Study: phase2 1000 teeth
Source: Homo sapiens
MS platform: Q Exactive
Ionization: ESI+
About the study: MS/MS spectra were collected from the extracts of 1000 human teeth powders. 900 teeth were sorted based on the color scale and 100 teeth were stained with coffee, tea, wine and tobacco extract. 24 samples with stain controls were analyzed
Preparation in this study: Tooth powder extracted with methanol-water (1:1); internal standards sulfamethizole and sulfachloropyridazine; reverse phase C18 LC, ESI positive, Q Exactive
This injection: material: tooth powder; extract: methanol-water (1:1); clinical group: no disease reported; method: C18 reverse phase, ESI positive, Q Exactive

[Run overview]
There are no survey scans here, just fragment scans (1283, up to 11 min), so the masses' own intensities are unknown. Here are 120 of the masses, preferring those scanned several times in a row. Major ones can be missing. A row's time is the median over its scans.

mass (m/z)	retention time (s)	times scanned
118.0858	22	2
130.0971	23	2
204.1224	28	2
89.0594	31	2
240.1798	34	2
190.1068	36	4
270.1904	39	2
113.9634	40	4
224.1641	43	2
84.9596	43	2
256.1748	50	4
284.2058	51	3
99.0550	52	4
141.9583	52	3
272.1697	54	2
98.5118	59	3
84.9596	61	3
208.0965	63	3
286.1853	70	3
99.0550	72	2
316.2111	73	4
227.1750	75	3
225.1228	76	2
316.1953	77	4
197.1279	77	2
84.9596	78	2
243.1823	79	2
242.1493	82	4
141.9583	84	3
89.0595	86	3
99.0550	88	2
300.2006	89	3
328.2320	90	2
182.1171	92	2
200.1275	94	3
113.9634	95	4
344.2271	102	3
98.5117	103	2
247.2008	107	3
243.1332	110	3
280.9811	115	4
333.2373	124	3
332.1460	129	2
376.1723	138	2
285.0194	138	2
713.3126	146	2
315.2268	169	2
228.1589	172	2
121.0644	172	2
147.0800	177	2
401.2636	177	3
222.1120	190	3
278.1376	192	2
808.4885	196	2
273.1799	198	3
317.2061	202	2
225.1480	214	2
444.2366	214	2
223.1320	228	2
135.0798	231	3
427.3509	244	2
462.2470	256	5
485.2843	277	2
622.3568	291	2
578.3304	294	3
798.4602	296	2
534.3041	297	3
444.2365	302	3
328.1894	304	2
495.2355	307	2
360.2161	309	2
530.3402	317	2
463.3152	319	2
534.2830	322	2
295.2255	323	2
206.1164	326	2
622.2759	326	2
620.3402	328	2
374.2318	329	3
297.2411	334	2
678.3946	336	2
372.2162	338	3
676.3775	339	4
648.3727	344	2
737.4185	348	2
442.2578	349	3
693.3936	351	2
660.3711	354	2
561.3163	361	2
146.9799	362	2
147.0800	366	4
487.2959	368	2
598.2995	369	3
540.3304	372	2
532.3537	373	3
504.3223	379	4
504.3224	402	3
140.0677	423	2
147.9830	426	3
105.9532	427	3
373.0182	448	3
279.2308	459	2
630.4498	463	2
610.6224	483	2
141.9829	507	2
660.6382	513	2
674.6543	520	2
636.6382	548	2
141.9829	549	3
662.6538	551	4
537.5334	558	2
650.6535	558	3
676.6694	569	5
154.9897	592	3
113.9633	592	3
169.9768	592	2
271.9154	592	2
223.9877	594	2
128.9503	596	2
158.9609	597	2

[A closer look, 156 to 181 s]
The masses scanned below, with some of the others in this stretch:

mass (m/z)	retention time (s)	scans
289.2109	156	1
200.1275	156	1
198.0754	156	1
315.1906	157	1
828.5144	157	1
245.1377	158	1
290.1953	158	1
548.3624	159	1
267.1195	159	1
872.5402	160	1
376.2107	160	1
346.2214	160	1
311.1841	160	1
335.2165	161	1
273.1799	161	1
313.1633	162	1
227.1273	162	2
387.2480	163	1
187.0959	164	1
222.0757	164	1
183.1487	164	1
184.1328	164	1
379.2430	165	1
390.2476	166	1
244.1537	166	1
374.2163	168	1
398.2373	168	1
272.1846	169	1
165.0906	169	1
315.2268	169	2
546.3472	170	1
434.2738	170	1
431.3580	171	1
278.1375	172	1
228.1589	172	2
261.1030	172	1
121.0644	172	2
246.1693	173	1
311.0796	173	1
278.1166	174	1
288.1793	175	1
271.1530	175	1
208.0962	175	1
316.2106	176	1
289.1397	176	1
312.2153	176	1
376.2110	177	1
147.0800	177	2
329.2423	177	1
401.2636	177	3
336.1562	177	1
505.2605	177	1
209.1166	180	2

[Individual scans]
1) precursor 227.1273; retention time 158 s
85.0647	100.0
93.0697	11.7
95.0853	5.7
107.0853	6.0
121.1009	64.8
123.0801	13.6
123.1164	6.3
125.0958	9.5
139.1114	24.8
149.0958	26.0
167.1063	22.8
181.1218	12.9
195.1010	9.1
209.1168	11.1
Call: The ion is C12H19O4+. Confidence 1.00.
Fragment ions:
- 85.0647 C5H9O+ (C7H10O3 lost)
- 93.0697 C7H9+ (C5H10O4 lost)
- 95.0853 C7H11+ (C5H8O4 lost)
- 107.0853 C8H11+ (C4H8O4 lost)
- 121.1009 C9H13+ (C3H6O4 lost)
- 123.0801 C8H11O+ (C4H8O3 lost)
- 123.1164 C9H15+ (C3H4O4 lost)
- 125.0958 C8H13O+ (C4H6O3 lost)
- 139.1114 C9H15O+ (C3H4O3 lost)
- 149.0958 C10H13O+ (C2H6O3 lost)
- 167.1063 C10H15O2+ (C2H4O2 lost)
- 181.1218 C11H17O2+ (CH2O2 lost)
- 195.1010 C11H15O3+ (CH4O lost)
- 209.1168 C12H17O3+ (H2O lost)

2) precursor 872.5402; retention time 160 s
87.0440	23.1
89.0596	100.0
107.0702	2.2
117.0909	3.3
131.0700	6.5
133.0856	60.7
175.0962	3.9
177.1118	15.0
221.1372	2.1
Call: Likely OCCOCCOCCOCCOCCOCCOCCOCCOCCOCCOCCOCCOCCOCCOCCOCCOCCOCCOCCO (C38H78O20, [M+NH4]+). Confidence 0.73. Class: Organooxygen compounds.
Fragment ions:
- 87.0440 C4H7O2+
- 89.0596 C4H9O2+ (*CCOCCO)
- 131.0700 C6H11O3+
- 133.0856 C6H13O3+ (*CCOCCOCCO)
- 177.1118 C8H17O4+ (*CCOCCOCCOCCO)
Possible structures for C38H78O20 [M+NH4]+ (probability):
- OCCOCCOCCOCCOCCOCCOCCOCCOCCOCCOCCOCCOCCOCCOCCOCCOCCOCCOCCO, p=0.73
- not listed, p=0.27

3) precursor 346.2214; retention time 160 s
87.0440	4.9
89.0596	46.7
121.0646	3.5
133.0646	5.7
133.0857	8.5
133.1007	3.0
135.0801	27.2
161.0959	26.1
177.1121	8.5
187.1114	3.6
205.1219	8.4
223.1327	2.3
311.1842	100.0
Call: Ion C17H32NO6+, likely [M+NH4]+ of C17H28O6; structure open. Confidence 0.90.
Fragment ions:
- 87.0440 C4H7O2+
- 89.0596 C4H9O2+
- 133.0646 C9H9O+
- 133.0857 C6H13O3+
- 135.0801 C9H11O+
- 161.0959 C11H13O+
- 177.1121 C8H17O4+ (C9H15NO2 lost)
- 311.1842 C17H27O5+ (H2O + NH3 lost)

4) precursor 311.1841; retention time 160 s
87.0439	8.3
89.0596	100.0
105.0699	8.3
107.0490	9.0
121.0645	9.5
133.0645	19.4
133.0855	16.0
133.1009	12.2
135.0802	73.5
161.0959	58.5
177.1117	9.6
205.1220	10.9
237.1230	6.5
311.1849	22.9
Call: Elutes with scan 3, and together they fit one molecule, C17H28O6, as [M+NH4]+ there and [M+H-H2O]+ here. That would make the ion C17H27O5+.
Fragment ions:
- 87.0439 C4H7O2+
- 105.0699 C8H9+
- 107.0490 C7H7O+
- 121.0645 C8H9O+ (C9H18O4 lost)
- 133.0645 C9H9O+ (C8H18O4 lost)
- 133.1009 C10H13+ (C7H14O5 lost)
- 135.0802 C9H11O+ (C8H16O4 lost)
- 161.0959 C11H13O+ (C6H14O4 lost)
- 205.1220 C13H17O2+ (C4H10O3 lost)
- 311.1849 C17H27O5+ (precursor)

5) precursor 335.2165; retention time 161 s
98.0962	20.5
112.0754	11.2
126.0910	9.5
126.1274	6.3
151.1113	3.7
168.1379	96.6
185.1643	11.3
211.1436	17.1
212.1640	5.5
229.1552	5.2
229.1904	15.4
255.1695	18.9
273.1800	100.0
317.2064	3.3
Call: Ion C15H31N2O6+, likely [M+H]+ of C15H30N2O6; structure open. Confidence 1.00. Class: Carboxylic acids and derivatives.
Fragment ions:
- 98.0962 C6H12N+
- 112.0754 C6H10NO+
- 126.0910 C7H12NO+
- 126.1274 C8H16N+
- 168.1379 C10H18NO+ (C5H13NO5 lost)
- 185.1643 C10H21N2O+ (C5H10O5 lost)
- 212.1640 C12H22NO2+ (C3H9NO4 lost)
- 229.1904 C12H25N2O2+ (C3H6O4 lost)
- 255.1695 C13H23N2O3+
- 273.1800 C13H25N2O4+ (C2H6O2 lost)
Possible structures for C15H30N2O6 [M+H]+ (probability):
- CC(CCNC(=O)OCCO)CC(C)(C)CNC(=O)OCCO, p=0.19
- CC(CNC(=O)OCCO)CC(C)(C)CCNC(=O)OCCO, p=0.11
- O=C(NCCCCCCCCCNC(=O)OCCO)OCCO (in silico), p=0.04
- not listed, p=0.66

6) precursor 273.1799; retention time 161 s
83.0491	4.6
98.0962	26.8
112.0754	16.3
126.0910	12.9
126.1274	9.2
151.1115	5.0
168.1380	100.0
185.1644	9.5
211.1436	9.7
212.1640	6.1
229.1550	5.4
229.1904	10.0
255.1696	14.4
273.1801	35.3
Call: The ion is C13H25N2O4+. Confidence 1.00.
Fragment ions:
- 83.0491 C5H7O+ (C8H18N2O3 lost)
- 98.0962 C6H12N+ (C7H13NO4 lost)
- 112.0754 C6H10NO+ (C7H15NO3 lost)
- 126.0910 C7H12NO+ (C6H13NO3 lost)
- 126.1274 C8H16N+ (C5H9NO4 lost)
- 151.1115 C10H15O+ (C3H10N2O3 lost)
- 168.1380 C10H18NO+ (C3H7NO3 lost)
- 185.1644 C10H21N2O+ (C3H4O3 lost)
- 211.1436 C11H19N2O2+ (C2H6O2 lost)
- 212.1640 C12H22NO2+ (CH3NO2 lost)
- 229.1550 C11H21N2O3+ (C2H4O lost)
- 229.1904 C12H25N2O2+ (CO2 lost)
- 255.1696 C13H23N2O3+ (H2O lost)
- 273.1801 C13H25N2O4+ (precursor)

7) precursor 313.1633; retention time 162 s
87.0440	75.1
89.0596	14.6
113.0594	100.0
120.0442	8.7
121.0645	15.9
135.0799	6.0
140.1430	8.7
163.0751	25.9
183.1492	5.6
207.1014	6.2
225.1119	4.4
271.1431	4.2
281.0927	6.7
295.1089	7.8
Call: Best ion formula, uncertain: C16H25O6+. Confidence 0.58.
Fragment ions:
- 87.0440 C4H7O2+
- 89.0596 C4H9O2+
- 113.0594 C6H9O2+
- 121.0645 C8H9O+ (C8H16O5 lost)
- 135.0799 C9H11O+ (C7H14O5 lost)
- 163.0751 C10H11O2+ (C6H14O4 lost)
- 207.1014 C12H15O3+ (C4H10O3 lost)
- 225.1119 C12H17O4+ (C4H8O2 lost)

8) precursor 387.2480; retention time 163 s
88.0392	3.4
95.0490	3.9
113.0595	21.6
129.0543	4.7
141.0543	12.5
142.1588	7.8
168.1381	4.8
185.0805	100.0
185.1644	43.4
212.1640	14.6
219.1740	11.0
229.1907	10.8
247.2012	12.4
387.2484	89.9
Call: Ion C19H35N2O6+, likely [M+H]+ of C19H34N2O6; structure open. Confidence 0.97.
Fragment ions:
- 113.0595 C6H9O2+
- 129.0543 C6H9O3+
- 141.0543 C7H9O3+
- 142.1588 C9H20N+
- 168.1381 C10H18NO+
- 185.0805 C9H13O4+
- 185.1644 C10H21N2O+
- 212.1640 C12H22NO2+ (C7H13NO4 lost)
- 219.1740 C15H23O+ (C4H12N2O5 lost)
- 229.1907 C12H25N2O2+ (C7H10O4 lost)
- 247.2012 C12H27N2O3+ (C7H8O3 lost)
- 387.2484 C19H35N2O6+ (precursor)

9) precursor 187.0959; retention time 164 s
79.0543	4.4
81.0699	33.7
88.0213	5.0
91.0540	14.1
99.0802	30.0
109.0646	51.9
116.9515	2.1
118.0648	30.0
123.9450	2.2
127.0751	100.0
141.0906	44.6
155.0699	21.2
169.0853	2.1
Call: Ion C9H15O4+, likely [M+H]+ of C9H14O4; structure open. Confidence 0.89.
Fragment ions:
- 79.0543 C6H7+ (C3H8O4 lost)
- 81.0699 C6H9+ (C3H6O4 lost)
- 91.0540 C7H7+
- 99.0802 C6H11O+ (C3H4O3 lost)
- 109.0646 C7H9O+ (C2H6O3 lost)
- 127.0751 C7H11O2+ (C2H4O2 lost)
- 141.0906 C8H13O2+ (CH2O2 lost)
- 155.0699 C8H11O3+ (CH4O lost)

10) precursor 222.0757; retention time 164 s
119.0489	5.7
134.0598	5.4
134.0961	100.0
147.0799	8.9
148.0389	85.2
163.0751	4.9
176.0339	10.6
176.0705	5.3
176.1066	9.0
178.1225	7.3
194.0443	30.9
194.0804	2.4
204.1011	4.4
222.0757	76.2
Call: Ion C11H12NO4+, likely [M+H]+ of C11H11NO4; structure open. Confidence 0.81.
Fragment ions:
- 119.0489 C8H7O+ (C3H5NO3 lost)
- 134.0598 C8H8NO+ (C3H4O3 lost)
- 134.0961 C9H12N+ (C2O4 lost)
- 147.0799 C10H11O+ (CHNO3 lost)
- 148.0389 C8H6NO2+ (C3H6O2 lost)
- 163.0751 C10H11O2+ (CHNO2 lost)
- 176.0339 C9H6NO3+ (C2H6O lost)
- 176.0705 C10H10NO2+ (CH2O2 lost)
- 194.0443 C9H8NO4+ (C2H4 lost)
- 222.0757 C11H12NO4+ (precursor)

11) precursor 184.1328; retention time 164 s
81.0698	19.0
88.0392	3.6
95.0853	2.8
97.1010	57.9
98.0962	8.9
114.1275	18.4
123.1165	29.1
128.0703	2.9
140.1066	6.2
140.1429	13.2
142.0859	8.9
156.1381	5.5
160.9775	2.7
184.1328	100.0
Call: The ion is C10H18NO2+. Confidence 1.00.
Fragment ions:
- 81.0698 C6H9+ (C4H9NO2 lost)
- 88.0392 C3H6NO2+ (C7H12 lost)
- 95.0853 C7H11+ (C3H7NO2 lost)
- 97.1010 C7H13+ (C3H5NO2 lost)
- 98.0962 C6H12N+ (C4H6O2 lost)
- 114.1275 C7H16N+ (C3H2O2 lost)
- 123.1165 C9H15+ (CH3NO2 lost)
- 128.0703 C6H10NO2+ (C4H8 lost)
- 140.1066 C8H14NO+ (C2H4O lost)
- 140.1429 C9H18N+ (CO2 lost)
- 142.0859 C7H12NO2+ (C3H6 lost)
- 156.1381 C9H18NO+ (CO lost)
- 184.1328 C10H18NO2+ (precursor)

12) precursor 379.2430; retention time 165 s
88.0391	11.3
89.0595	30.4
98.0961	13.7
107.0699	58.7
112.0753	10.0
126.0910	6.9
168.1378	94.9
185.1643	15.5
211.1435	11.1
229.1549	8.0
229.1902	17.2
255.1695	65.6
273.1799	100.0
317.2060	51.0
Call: Ion C17H35N2O7+, likely [M+H]+ of C17H34N2O7; structure open. Confidence 0.95. Class: Carboxylic acids and derivatives.
Fragment ions:
- 88.0391 C3H6NO2+
- 89.0595 C4H9O2+
- 98.0961 C6H12N+
- 107.0699 C4H11O3+
- 112.0753 C6H10NO+
- 126.0910 C7H12NO+
- 168.1378 C10H18NO+
- 185.1643 C10H21N2O+ (C7H14O6 lost)
- 229.1549 C11H21N2O3+ (C6H14O4 lost)
- 229.1902 C12H25N2O2+ (C5H10O5 lost)
- 273.1799 C13H25N2O4+ (C4H10O3 lost)
- 317.2060 C15H29N2O5+ (C2H6O2 lost)

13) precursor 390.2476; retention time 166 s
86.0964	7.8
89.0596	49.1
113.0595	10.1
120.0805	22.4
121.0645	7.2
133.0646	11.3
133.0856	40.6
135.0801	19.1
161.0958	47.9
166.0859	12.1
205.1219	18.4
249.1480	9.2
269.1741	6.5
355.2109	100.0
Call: Tentative formulas, best first: C19H36NO7+, score 0.83. Under C19H36NO7+: peaks explained: 355.2109 C19H31O6+, 269.1741 C15H25O4+, 205.1219 C13H17O2+, 166.0859 C9H12NO2+, 161.0958 C11H13O+, 135.0801 C9H11O+, 133.0856 C6H13O3+, 133.0646 C9H9O+, 121.0645 C8H9O+, 113.0595 C6H9O2+, 89.0596 C4H9O2+. Neutral losses: H2O + NH3 to 355.2109.

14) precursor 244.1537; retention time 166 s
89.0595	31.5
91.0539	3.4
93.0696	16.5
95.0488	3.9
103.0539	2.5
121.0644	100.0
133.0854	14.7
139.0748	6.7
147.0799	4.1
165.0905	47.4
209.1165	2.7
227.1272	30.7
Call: The ion is C12H22NO4+. Confidence 0.99. Class: Phenol ethers.
Fragment ions:
- 89.0595 C4H9O2+ (C8H13NO2 lost)
- 93.0696 C7H9+ (C5H13NO4 lost)
- 121.0644 C8H9O+
- 133.0854 C6H13O3+ (C6H9NO lost)
- 139.0748 C8H11O2+ (C4H11NO2 lost)
- 147.0799 C10H11O+
- 165.0905 C10H13O2+
- 227.1272 C12H19O4+ (NH3 lost)

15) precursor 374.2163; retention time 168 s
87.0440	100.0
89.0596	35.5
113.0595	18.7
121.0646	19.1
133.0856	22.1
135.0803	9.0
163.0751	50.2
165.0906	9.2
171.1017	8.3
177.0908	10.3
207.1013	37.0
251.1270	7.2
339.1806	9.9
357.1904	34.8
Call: Ion C18H32NO7+, likely [M+NH4]+ of C18H28O7; structure open. Confidence 0.93.
Fragment ions:
- 87.0440 C4H7O2+
- 89.0596 C4H9O2+
- 113.0595 C6H9O2+
- 121.0646 C8H9O+
- 133.0856 C6H13O3+
- 135.0803 C9H11O+
- 163.0751 C10H11O2+
- 165.0906 C10H13O2+
- 171.1017 C9H15O3+
- 177.0908 C11H13O2+
- 339.1806 C18H27O6+ (H2O + NH3 lost)
- 357.1904 C18H29O7+ (NH3 lost)
Possible structures for C18H28O7 [M+NH4]+ (probability):
- CC(=O)c1ccc(OCCOCCOCCOCCOCCO)cc1 (in silico), p=0.09
- c1ccc2c(c1)OCCOCCOCCOCCOCCOCCO2, p=0.04
- not listed, p=0.87

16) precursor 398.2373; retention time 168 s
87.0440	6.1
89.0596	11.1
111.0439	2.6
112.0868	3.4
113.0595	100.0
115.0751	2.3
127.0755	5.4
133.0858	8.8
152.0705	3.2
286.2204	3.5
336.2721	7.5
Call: Tentative formulas, best first: C17H36NO9+, score 0.79. Top candidate: [M+NH4]+ of C17H32O9. Under C17H36NO9+: peaks explained: 133.0858 C6H13O3+, 127.0755 C7H11O2+, 113.0595 C6H9O2+, 89.0596 C4H9O2+, 87.0440 C4H7O2+.

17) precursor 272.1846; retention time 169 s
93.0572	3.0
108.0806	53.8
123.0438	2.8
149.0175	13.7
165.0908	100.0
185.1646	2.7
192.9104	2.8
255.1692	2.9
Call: Best ion formula, uncertain: C14H26NO4+. This scan alone may not settle the call. Much of the strong signal is not assigned to this ion.

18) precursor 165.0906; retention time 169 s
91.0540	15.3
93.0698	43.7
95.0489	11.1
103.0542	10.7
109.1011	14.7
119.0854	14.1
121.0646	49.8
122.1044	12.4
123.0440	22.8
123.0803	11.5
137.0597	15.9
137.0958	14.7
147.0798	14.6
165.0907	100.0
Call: The ion is C10H13O2+. Possibly formed in the source. Confidence 0.99.
Fragment ions:
- 91.0540 C7H7+ (C3H6O2 lost)
- 93.0698 C7H9+ (C3H4O2 lost)
- 95.0489 C6H7O+ (C4H6O lost)
- 103.0542 C8H7+ (C2H6O2 lost)
- 109.1011 C8H13+ (C2O2 lost)
- 119.0854 C9H11+ (CH2O2 lost)
- 121.0646 C8H9O+ (C2H4O lost)
- 123.0440 C7H7O2+ (C3H6 lost)
- 123.0803 C8H11O+ (C2H2O lost)
- 137.0597 C8H9O2+ (C2H4 lost)
- 137.0958 C9H13O+ (CO lost)
- 147.0798 C10H11O+ (H2O lost)
- 165.0907 C10H13O2+ (precursor)

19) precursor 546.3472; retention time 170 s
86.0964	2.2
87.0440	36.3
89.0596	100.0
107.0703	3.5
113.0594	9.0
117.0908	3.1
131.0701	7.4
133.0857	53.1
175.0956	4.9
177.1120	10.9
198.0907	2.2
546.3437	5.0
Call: Ion C24H52NO12+, likely [M+NH4]+ of C24H48O12; structure open. Confidence 0.88. Class: Organooxygen compounds.
Fragment ions:
- 87.0440 C4H7O2+
- 89.0596 C4H9O2+
- 113.0594 C6H9O2+
- 131.0701 C6H11O3+
- 133.0857 C6H13O3+
- 175.0956 C8H15O4+
- 177.1120 C8H17O4+
- 546.3437 C24H52NO12+ (precursor)
Possible structures (probability):
- C=COCCOCCOCCOCCOCCOCCOCCOCCOCCOCCOCCO as [M+NH4]+, p=0.32
- C1COCCOCCOCCOCCOCCOCCOCCOCCOCCOCCOCCO1 as [M+NH4]+, p=0.07
- NCCOCCOCCOCCOCCOCCOCCOCCOCCOCCOCCOCCO as [M+H]+, p=0.05
- C=CCOCC(O)COCCOCCOCCOCCOCCOCCOCCOCCOCCO as [M+NH4]+ (in silico), p=0.03
- not listed, p=0.53

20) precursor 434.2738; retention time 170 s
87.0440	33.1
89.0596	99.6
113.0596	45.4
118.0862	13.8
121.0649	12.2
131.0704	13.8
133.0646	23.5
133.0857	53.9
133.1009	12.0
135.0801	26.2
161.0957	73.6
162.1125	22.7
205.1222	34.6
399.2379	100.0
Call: Best ion formula, uncertain: C21H40NO8+. This scan alone may not settle the call. Confidence 0.80.
Fragment ions:
- 87.0440 C4H7O2+
- 89.0596 C4H9O2+
- 113.0596 C6H9O2+
- 121.0649 C8H9O+
- 131.0704 C6H11O3+
- 133.0646 C9H9O+
- 133.0857 C6H13O3+
- 133.1009 C10H13+
- 135.0801 C9H11O+
- 161.0957 C11H13O+
- 162.1125 C7H16NO3+
- 205.1222 C13H17O2+
- 399.2379 C21H35O7+ (H2O + NH3 lost)

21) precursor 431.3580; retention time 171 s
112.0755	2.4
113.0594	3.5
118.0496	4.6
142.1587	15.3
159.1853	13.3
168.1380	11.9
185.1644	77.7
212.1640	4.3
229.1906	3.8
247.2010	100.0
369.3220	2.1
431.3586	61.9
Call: Tentative formulas, best first: C22H47N4O4+, score 0.19. Fragments with one fitting formula: 168.1380 C10H18NO+, 159.1853 C9H23N2+, 142.1587 C9H20N+.

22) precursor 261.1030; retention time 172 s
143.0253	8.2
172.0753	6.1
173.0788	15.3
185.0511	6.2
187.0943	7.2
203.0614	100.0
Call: Best ion formula, uncertain: C15H18O2P+. Confidence 0.73. Class: Benzene and substituted derivatives.
Fragment ions:
- 143.0253 C6H8O2P+ (C9H10 lost)
Possible structures for C15H17O2P [M+H]+ (probability):
- 2-(diphenylphosphoryl)-2-propanol, CC(C)(O)P(=O)(c1ccccc1)c1ccccc1, p=0.06
- 1-diphenylphosphorylpropan-1-ol, CCC(O)P(=O)(c1ccccc1)c1ccccc1, p=0.04
- not listed, p=0.90

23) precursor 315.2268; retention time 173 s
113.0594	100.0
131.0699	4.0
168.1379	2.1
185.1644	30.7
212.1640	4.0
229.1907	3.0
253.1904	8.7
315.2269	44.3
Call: Ion C16H31N2O4+, likely [M+H]+ of C16H30N2O4; structure open. Confidence 0.95.
Fragment ions:
- 113.0594 C6H9O2+
- 131.0699 C6H11O3+ (C10H20N2O lost)
- 185.1644 C10H21N2O+ (C6H10O3 lost)
- 212.1640 C12H22NO2+ (C4H9NO2 lost)
- 253.1904 C14H25N2O2+ (C2H6O2 lost)
- 315.2269 C16H31N2O4+ (precursor)

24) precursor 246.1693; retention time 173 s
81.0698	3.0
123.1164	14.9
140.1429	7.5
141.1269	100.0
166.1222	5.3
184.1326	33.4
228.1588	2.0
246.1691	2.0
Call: The ion is C12H24NO4+. Confidence 1.00.
Fragment ions:
- 123.1164 C9H15+ (C3H9NO4 lost)
- 140.1429 C9H18N+ (C3H6O4 lost)
- 141.1269 C9H17O+ (C3H7NO3 lost)
- 166.1222 C10H16NO+
- 184.1326 C10H18NO2+ (C2H6O2 lost)
- 246.1691 C12H24NO4+ (precursor)

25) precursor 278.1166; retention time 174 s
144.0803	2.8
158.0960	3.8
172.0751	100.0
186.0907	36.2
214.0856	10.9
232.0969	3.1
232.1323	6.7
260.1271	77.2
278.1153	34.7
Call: Best ion formula, uncertain: C18H16NO2+. Confidence 0.68.
Fragment ions:
- 172.0751 C11H10NO+ (C7H6O lost)
- 186.0907 C12H12NO+ (C6H4O lost)
- 214.0856 C13H12NO2+ (C5H4 lost)
- 278.1153 C18H16NO2+ (precursor)

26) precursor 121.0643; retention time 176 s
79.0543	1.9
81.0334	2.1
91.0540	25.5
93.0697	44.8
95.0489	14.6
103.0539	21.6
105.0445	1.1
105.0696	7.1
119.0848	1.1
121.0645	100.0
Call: The ion is C8H9O+. Confidence 1.00. Class: Benzene and substituted derivatives.
Fragment ions:
- 79.0543 C6H7+ (C2H2O lost)
- 81.0334 C5H5O+ (C3H4 lost)
- 91.0540 C7H7+ (CH2O lost)
- 93.0697 C7H9+ (CO lost)
- 95.0489 C6H7O+ (C2H2 lost)
- 103.0539 C8H7+ (H2O lost)
- 121.0645 C8H9O+ (precursor)

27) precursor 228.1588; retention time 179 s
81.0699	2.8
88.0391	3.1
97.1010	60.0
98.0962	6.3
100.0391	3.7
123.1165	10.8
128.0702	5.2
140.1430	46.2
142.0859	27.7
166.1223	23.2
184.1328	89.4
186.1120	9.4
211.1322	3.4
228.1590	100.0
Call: The ion is C12H22NO3+. Confidence 1.00.
Fragment ions:
- 97.1010 C7H13+ (C5H9NO3 lost)
- 98.0962 C6H12N+ (C6H10O3 lost)
- 100.0391 C4H6NO2+ (C8H16O lost)
- 123.1165 C9H15+ (C3H7NO3 lost)
- 128.0702 C6H10NO2+ (C6H12O lost)
- 140.1430 C9H18N+ (C3H4O3 lost)
- 142.0859 C7H12NO2+ (C5H10O lost)
- 166.1223 C10H16NO+ (C2H6O2 lost)
- 184.1328 C10H18NO2+ (C2H4O lost)
- 186.1120 C9H16NO3+ (C3H6 lost)
- 228.1590 C12H22NO3+ (precursor)

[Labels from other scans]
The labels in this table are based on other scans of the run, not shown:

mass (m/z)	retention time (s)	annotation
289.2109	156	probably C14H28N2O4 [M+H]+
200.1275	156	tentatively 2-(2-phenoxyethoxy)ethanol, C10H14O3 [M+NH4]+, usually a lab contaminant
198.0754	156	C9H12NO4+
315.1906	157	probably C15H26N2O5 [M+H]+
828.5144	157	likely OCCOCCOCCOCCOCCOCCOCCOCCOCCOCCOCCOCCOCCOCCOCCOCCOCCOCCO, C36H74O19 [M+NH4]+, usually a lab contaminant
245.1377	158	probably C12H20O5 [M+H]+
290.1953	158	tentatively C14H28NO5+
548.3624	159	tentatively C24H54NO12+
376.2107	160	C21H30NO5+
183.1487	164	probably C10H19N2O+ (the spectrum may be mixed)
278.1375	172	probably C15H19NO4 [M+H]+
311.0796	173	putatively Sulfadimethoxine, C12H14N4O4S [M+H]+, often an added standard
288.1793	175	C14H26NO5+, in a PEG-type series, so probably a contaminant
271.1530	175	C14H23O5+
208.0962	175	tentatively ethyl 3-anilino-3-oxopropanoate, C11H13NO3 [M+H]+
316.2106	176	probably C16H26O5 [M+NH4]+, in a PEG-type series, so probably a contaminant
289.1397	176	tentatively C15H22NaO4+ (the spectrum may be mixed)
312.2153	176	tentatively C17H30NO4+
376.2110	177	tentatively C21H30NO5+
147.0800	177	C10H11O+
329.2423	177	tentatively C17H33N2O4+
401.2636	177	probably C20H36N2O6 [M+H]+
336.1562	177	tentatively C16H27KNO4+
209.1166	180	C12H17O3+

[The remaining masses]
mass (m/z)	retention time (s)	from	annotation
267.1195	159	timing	probably [M+Na]+ of the molecule that gives 245.1377 (C12H20O5)
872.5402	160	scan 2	likely OCCOCCOCCOCCOCCOCCOCCOCCOCCOCCOCCOCCOCCOCCOCCOCCOCCOCCOCCO, C38H78O20 [M+NH4]+, usually a lab contaminant
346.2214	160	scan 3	probably C17H28O6 [M+NH4]+
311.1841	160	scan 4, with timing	probably [M+H-H2O]+ of the molecule that gives 346.2214 (C17H28O6)
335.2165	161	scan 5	probably C15H30N2O6 [M+H]+
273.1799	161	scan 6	C13H25N2O4+
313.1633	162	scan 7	tentatively C16H25O6+
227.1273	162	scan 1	C12H19O4+
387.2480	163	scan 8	probably C19H34N2O6 [M+H]+
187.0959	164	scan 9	probably C9H14O4 [M+H]+
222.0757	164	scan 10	probably C11H11NO4 [M+H]+
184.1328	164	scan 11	C10H18NO2+, in a PEG-type series, so probably a contaminant
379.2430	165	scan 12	probably C17H34N2O7 [M+H]+
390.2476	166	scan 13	not assigned
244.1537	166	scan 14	C12H22NO4+, in a PEG-type series, so probably a contaminant
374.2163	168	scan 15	probably C18H28O7 [M+NH4]+
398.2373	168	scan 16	not assigned
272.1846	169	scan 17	tentatively C14H26NO4+ (the spectrum may be mixed), in a PEG-type series, so probably a contaminant
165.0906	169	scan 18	C10H13O2+
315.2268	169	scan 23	probably C16H30N2O4 [M+H]+
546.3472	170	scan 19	probably C24H48O12 [M+NH4]+
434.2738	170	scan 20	tentatively C21H40NO8+
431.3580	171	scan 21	not assigned
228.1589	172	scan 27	C12H22NO3+, in a PEG-type series, so probably a contaminant
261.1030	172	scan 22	tentatively C15H18O2P+
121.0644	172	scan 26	C8H9O+
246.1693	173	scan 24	C12H24NO4+
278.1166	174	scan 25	tentatively C18H16NO2+
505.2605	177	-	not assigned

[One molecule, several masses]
- At 158 s, 2 masses probably come from one molecule, C12H20O5: 245.1377 [M+H]+ and 267.1195 [M+Na]+.
- At 160 s, 2 masses probably come from one molecule, C17H28O6: 346.2214 [M+NH4]+ and 311.1841 [M+H-H2O]+.